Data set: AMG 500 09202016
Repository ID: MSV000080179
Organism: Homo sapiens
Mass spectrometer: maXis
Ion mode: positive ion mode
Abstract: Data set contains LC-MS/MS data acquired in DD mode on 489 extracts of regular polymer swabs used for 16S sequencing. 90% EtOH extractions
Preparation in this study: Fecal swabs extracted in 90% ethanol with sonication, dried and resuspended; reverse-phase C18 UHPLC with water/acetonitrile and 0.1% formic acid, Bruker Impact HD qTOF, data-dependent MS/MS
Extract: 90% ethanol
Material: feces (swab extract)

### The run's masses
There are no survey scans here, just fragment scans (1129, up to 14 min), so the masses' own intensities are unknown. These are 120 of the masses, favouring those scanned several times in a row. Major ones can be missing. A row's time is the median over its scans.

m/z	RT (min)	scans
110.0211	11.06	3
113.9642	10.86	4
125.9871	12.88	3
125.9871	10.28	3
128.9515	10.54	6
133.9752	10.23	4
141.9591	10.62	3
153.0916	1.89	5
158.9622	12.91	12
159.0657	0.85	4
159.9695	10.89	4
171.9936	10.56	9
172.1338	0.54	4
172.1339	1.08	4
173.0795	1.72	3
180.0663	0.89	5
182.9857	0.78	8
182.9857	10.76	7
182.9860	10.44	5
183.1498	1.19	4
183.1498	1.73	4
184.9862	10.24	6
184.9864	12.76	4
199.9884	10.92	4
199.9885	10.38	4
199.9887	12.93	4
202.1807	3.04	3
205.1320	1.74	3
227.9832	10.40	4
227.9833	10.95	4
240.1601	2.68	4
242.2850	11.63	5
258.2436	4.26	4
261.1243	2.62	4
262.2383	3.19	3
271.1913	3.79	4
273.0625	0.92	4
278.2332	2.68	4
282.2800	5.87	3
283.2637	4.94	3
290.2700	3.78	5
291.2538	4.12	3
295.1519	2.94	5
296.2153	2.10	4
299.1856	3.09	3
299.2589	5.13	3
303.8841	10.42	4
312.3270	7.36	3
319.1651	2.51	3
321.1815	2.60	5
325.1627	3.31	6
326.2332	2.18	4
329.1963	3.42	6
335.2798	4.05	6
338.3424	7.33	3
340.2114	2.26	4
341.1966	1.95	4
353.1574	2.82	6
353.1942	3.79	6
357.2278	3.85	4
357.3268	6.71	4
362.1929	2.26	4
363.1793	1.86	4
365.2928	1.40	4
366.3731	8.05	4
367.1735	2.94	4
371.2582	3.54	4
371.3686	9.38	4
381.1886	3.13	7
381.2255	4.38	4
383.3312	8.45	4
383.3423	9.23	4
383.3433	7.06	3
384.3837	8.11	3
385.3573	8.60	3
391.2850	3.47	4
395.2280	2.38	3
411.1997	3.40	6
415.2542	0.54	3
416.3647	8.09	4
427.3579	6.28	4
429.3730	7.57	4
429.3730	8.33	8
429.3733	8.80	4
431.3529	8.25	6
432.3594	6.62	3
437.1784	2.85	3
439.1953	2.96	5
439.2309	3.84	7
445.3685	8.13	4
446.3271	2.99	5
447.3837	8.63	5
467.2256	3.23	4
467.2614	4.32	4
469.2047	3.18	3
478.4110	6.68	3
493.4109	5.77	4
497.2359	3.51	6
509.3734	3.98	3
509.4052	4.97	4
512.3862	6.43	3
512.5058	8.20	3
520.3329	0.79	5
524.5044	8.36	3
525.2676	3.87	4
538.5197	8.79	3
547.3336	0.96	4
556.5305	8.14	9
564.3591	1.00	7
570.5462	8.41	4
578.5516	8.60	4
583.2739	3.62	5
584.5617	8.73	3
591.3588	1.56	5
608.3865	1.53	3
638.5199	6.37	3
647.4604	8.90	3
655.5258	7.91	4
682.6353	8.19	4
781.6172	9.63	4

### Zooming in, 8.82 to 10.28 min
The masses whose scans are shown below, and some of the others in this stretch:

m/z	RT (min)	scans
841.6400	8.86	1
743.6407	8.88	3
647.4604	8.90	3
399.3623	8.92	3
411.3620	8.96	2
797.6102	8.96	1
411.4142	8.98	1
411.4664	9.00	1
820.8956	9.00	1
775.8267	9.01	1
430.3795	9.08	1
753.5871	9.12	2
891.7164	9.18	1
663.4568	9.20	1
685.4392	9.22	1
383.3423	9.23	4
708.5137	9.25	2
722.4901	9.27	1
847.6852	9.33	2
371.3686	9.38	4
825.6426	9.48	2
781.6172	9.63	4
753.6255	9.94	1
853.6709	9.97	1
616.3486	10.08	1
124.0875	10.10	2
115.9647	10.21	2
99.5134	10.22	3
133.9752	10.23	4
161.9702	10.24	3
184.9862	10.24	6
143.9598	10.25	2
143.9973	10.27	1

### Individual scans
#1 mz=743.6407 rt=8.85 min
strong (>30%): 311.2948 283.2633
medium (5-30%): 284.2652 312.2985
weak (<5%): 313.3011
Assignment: Best ion formula, uncertain: C44H87O8+. Estimated probability 0.68.
Ranked candidates for C44H86O8 [M+H]+: 0.45 CCCCCCCCCCCCCCCCCC(=O)OCCOCCOCCOCCOCCOC(=O)CCCCCCCCCCCCCCC; 0.55 other
Peaks: 283.2633 C18H35O2+; 311.2948 C20H39O2+

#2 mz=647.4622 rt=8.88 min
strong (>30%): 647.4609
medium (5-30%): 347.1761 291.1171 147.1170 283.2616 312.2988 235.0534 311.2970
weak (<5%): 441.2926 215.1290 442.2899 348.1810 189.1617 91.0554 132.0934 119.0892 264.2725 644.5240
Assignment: Composition C42H64O3P+; not identified further. A better scan would help confirm this.

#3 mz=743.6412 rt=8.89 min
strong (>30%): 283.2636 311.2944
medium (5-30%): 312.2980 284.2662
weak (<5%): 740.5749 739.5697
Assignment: Best ion formula, uncertain: C44H87O8+. Another ion of the same compound would help confirm this.

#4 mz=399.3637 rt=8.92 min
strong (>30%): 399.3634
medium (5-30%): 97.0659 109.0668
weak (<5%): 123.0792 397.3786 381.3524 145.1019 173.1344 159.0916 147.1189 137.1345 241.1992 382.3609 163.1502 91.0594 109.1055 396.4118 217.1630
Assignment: Composition C28H47O+; not identified further.

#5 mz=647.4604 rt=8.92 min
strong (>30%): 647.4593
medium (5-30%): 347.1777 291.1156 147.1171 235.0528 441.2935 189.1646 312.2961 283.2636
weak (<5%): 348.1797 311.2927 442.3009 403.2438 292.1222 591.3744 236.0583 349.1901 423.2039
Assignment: [M+H]+ of C42H63O3P; best candidate, uncertain: Irgafos 168, CC(C)(C)c1ccc(OP(Oc2ccc(C(C)(C)C)cc2C(C)(C)C)Oc2ccc(C(C)(C)C)cc2C(C)(C)C)c(C(C)(C)C)c1. Estimated probability 0.66. Likely class: Benzene and substituted derivatives.
Ranked candidates for C42H63O3P [M+H]+: 0.66 Irgafos 168, CC(C)(C)c1ccc(OP(Oc2ccc(C(C)(C)C)cc2C(C)(C)C)Oc2ccc(C(C)(C)C)cc2C(C)(C)C)c(C(C)(C)C)c1; 0.03 tris[2-tert-butyl-4-(2-methylpropyl)phenyl] phosphite, CC(C)Cc1ccc(OP(Oc2ccc(CC(C)C)cc2C(C)(C)C)Oc2ccc(CC(C)C)cc2C(C)(C)C)c(C(C)(C)C)c1; 0.31 other
Peaks: 147.1171 C11H15+; 189.1646 C14H21+; 235.0528 C12H12O3P+; 291.1156 C16H20O3P+; 347.1777 C20H28O3P+; 403.2438 C24H36O3P+; 647.4593 C42H64O3P+ precursor

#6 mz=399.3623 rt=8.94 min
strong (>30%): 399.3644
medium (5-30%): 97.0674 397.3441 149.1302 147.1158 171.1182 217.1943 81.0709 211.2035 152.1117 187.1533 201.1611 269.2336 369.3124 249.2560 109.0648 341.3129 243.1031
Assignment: Composition C28H47O+; not identified further. A better scan would help confirm this.

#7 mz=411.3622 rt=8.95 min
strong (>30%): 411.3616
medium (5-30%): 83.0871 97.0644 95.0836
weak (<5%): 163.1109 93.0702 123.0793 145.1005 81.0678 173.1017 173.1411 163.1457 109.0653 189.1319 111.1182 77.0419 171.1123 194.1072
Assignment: Small ions: 111.1182 C8H15+, 109.0653 C7H9O+, 93.0702 C7H9+.

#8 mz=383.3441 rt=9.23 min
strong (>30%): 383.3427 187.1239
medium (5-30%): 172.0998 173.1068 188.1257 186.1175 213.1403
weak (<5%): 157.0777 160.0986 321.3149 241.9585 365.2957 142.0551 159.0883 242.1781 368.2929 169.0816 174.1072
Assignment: Best ion formula, uncertain: C26H43N2+. A better scan would help confirm this. Estimated probability 0.78.
Peaks: 157.0777 C10H9N2+; 172.0998 C11H12N2+•; 187.1239 C12H15N2+; 213.1403 C14H17N2+; 383.3427 C26H43N2+ precursor

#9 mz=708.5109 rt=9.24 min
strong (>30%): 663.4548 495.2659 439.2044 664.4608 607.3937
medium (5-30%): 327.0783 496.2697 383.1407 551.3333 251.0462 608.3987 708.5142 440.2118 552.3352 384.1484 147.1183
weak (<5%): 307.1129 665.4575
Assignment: Mass differences fit C2H7N to 663.4548. Small ions: 147.1183 C11H15+.

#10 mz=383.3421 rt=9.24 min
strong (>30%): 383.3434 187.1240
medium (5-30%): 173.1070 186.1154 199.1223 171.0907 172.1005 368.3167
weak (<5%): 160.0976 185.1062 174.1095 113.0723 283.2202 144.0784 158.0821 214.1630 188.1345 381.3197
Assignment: Best ion formula, uncertain: C26H43N2+. A better scan would help confirm this. Estimated probability 0.78.
Peaks: 172.1005 C11H12N2+•; 186.1154 C12H14N2+•; 187.1240 C12H15N2+; 383.3434 C26H43N2+ precursor

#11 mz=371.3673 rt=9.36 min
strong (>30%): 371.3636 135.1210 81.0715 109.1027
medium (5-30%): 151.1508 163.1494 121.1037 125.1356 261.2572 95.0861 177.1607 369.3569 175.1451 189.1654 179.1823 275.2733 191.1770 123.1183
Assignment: Small ions: 163.1494 C12H19+, 123.1183 C9H15+, 95.0861 C7H11+.

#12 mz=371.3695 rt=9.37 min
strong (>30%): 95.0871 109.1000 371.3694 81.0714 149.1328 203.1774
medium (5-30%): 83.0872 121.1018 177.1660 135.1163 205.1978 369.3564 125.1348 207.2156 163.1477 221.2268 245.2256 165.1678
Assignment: Best ion formula, uncertain: C27H47+. A better scan would help confirm this.

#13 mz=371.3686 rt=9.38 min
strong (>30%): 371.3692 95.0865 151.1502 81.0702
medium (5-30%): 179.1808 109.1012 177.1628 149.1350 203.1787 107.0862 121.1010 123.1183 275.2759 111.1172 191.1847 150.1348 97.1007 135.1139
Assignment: Composition C27H47+; not identified further. A better scan would help confirm this.

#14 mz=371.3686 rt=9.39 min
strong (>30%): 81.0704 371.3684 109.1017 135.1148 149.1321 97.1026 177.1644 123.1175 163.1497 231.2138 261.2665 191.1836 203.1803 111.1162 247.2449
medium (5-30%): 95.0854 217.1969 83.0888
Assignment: Composition C27H47+; not identified further. A better scan would help confirm this. Estimated probability 0.97.
Peaks: 81.0704 C6H9+; 95.0854 C7H11+; 97.1026 C7H13+; 109.1017 C8H13+; 123.1175 C9H15+; 163.1497 C12H19+; 177.1644 C13H21+; 203.1803 C15H23+; 217.1969 C16H25+; 371.3684 C27H47+ precursor

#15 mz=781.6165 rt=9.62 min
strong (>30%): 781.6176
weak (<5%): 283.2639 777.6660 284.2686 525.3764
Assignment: Ion C44H86NaO9+, likely [M+Na]+ of C44H86O9; structure open. A better scan would help confirm this. Estimated probability 0.72.
Ranked candidates for C44H86O9 [M+Na]+: 0.20 CCCCCCCCCCCCCCCC(=O)OCCOCCOCCOCCOCCOCCOC(=O)CCCCCCCCCCCCCCC; 0.80 other
Peaks: 283.2639 C18H35O2+; 525.3764 C28H54NaO7+; 781.6176 C44H86NaO9+ precursor

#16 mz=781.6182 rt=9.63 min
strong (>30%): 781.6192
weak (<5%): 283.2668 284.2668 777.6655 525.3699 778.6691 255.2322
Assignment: Best ion formula, uncertain: C44H86NaO9+. A better scan would help confirm this.

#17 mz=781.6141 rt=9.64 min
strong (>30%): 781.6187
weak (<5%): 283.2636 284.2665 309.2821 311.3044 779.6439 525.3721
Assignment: Best ion formula, uncertain: C44H86NaO9+. A better scan would help confirm this.

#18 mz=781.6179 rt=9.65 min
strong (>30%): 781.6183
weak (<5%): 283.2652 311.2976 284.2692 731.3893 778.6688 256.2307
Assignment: Ion C44H86NaO9+, likely [M+Na]+ of C44H86O9; structure open. A better scan would help confirm this. Estimated probability 0.71.
Ranked candidates for C44H86O9 [M+Na]+: 0.17 CCCCCCCCCCCCCCCC(=O)OCCOCCOCCOCCOCCOCCOC(=O)CCCCCCCCCCCCCCC; 0.83 other
Peaks: 283.2652 C18H35O2+; 311.2976 C20H39O2+; 781.6183 C44H86NaO9+ precursor

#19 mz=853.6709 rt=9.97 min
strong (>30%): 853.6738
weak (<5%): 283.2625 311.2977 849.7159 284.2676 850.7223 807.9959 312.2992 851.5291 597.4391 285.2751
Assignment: Best ion formula, uncertain: C48H94NaO10+. Another ion of the same compound would help confirm this.

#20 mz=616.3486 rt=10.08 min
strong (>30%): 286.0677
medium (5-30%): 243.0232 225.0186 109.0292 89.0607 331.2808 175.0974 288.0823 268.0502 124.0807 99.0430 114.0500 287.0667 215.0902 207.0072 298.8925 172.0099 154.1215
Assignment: Best ion formula, uncertain: C27H55NO12P+. A better scan would help confirm this.

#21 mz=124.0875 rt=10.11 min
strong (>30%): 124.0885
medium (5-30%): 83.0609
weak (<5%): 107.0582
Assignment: Composition C6H10N3+; not identified further. A better scan would help confirm this. Estimated probability 0.97.
Peaks: 83.0609 C4H7N2+; 124.0885 C6H10N3+ precursor

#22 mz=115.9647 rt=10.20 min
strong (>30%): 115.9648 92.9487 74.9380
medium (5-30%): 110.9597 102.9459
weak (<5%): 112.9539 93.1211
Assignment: Likely inorganic or metal-containing ion. Estimated probability 0.80.

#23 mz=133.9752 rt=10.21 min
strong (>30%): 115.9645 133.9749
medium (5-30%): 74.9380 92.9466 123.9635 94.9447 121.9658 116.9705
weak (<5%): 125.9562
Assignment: Likely inorganic or metal-containing ion. Estimated probability 0.80.

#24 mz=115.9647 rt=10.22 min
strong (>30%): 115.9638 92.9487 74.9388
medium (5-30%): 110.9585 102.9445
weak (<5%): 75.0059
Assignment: Likely inorganic or metal-containing ion. Estimated probability 0.80.

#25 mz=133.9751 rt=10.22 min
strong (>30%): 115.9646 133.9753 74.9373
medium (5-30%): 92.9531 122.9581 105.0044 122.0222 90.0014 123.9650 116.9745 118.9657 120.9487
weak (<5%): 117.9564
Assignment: Likely inorganic or metal-containing ion. Estimated probability 0.80.

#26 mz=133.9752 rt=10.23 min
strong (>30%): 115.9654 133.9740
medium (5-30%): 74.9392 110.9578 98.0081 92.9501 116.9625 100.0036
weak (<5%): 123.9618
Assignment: Likely inorganic or metal-containing ion. Estimated probability 0.80.

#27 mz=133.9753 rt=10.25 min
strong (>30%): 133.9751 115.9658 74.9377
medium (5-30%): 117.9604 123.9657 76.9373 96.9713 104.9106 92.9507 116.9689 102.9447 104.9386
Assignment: Likely inorganic or metal-containing ion. Estimated probability 0.80.

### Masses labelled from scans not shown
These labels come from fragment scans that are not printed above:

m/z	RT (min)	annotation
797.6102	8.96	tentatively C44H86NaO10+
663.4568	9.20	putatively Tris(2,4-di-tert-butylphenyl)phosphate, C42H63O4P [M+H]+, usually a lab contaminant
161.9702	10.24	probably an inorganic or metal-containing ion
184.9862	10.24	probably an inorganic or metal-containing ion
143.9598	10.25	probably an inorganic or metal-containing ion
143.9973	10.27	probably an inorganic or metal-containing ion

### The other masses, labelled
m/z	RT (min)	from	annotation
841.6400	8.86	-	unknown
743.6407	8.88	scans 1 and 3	tentatively C44H87O8+
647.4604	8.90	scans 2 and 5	tentatively Irgafos 168, C42H63O3P [M+H]+, usually a lab contaminant
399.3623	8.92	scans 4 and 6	probably C28H47O+
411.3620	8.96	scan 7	unknown
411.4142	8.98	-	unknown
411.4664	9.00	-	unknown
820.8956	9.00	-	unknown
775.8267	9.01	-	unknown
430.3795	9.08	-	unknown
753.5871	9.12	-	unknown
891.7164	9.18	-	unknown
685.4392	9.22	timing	probably [M+Na]+ of the molecule that gives 663.4568 (putatively Tris(2,4-di-tert-butylphenyl)phosphate), usually a lab contaminant
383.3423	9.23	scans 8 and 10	tentatively C26H43N2+
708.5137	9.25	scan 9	unknown
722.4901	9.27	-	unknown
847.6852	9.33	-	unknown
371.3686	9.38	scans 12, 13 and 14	tentatively C27H47+
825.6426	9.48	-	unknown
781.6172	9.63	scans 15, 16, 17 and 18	probably C44H86O9 [M+Na]+
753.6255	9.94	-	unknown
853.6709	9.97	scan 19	tentatively C48H94NaO10+
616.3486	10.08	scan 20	tentatively C27H55NO12P+
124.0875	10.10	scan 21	probably C6H10N3+
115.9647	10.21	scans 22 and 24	probably an inorganic or metal-containing ion
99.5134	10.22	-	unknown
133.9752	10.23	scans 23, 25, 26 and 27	probably an inorganic or metal-containing ion

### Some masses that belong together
- At 9.20 min, 2 masses probably come from one molecule, putatively Tris(2,4-di-tert-butylphenyl)phosphate (C42H63O4P), usually a lab contaminant: 663.4568 [M+H]+ and 685.4392 [M+Na]+.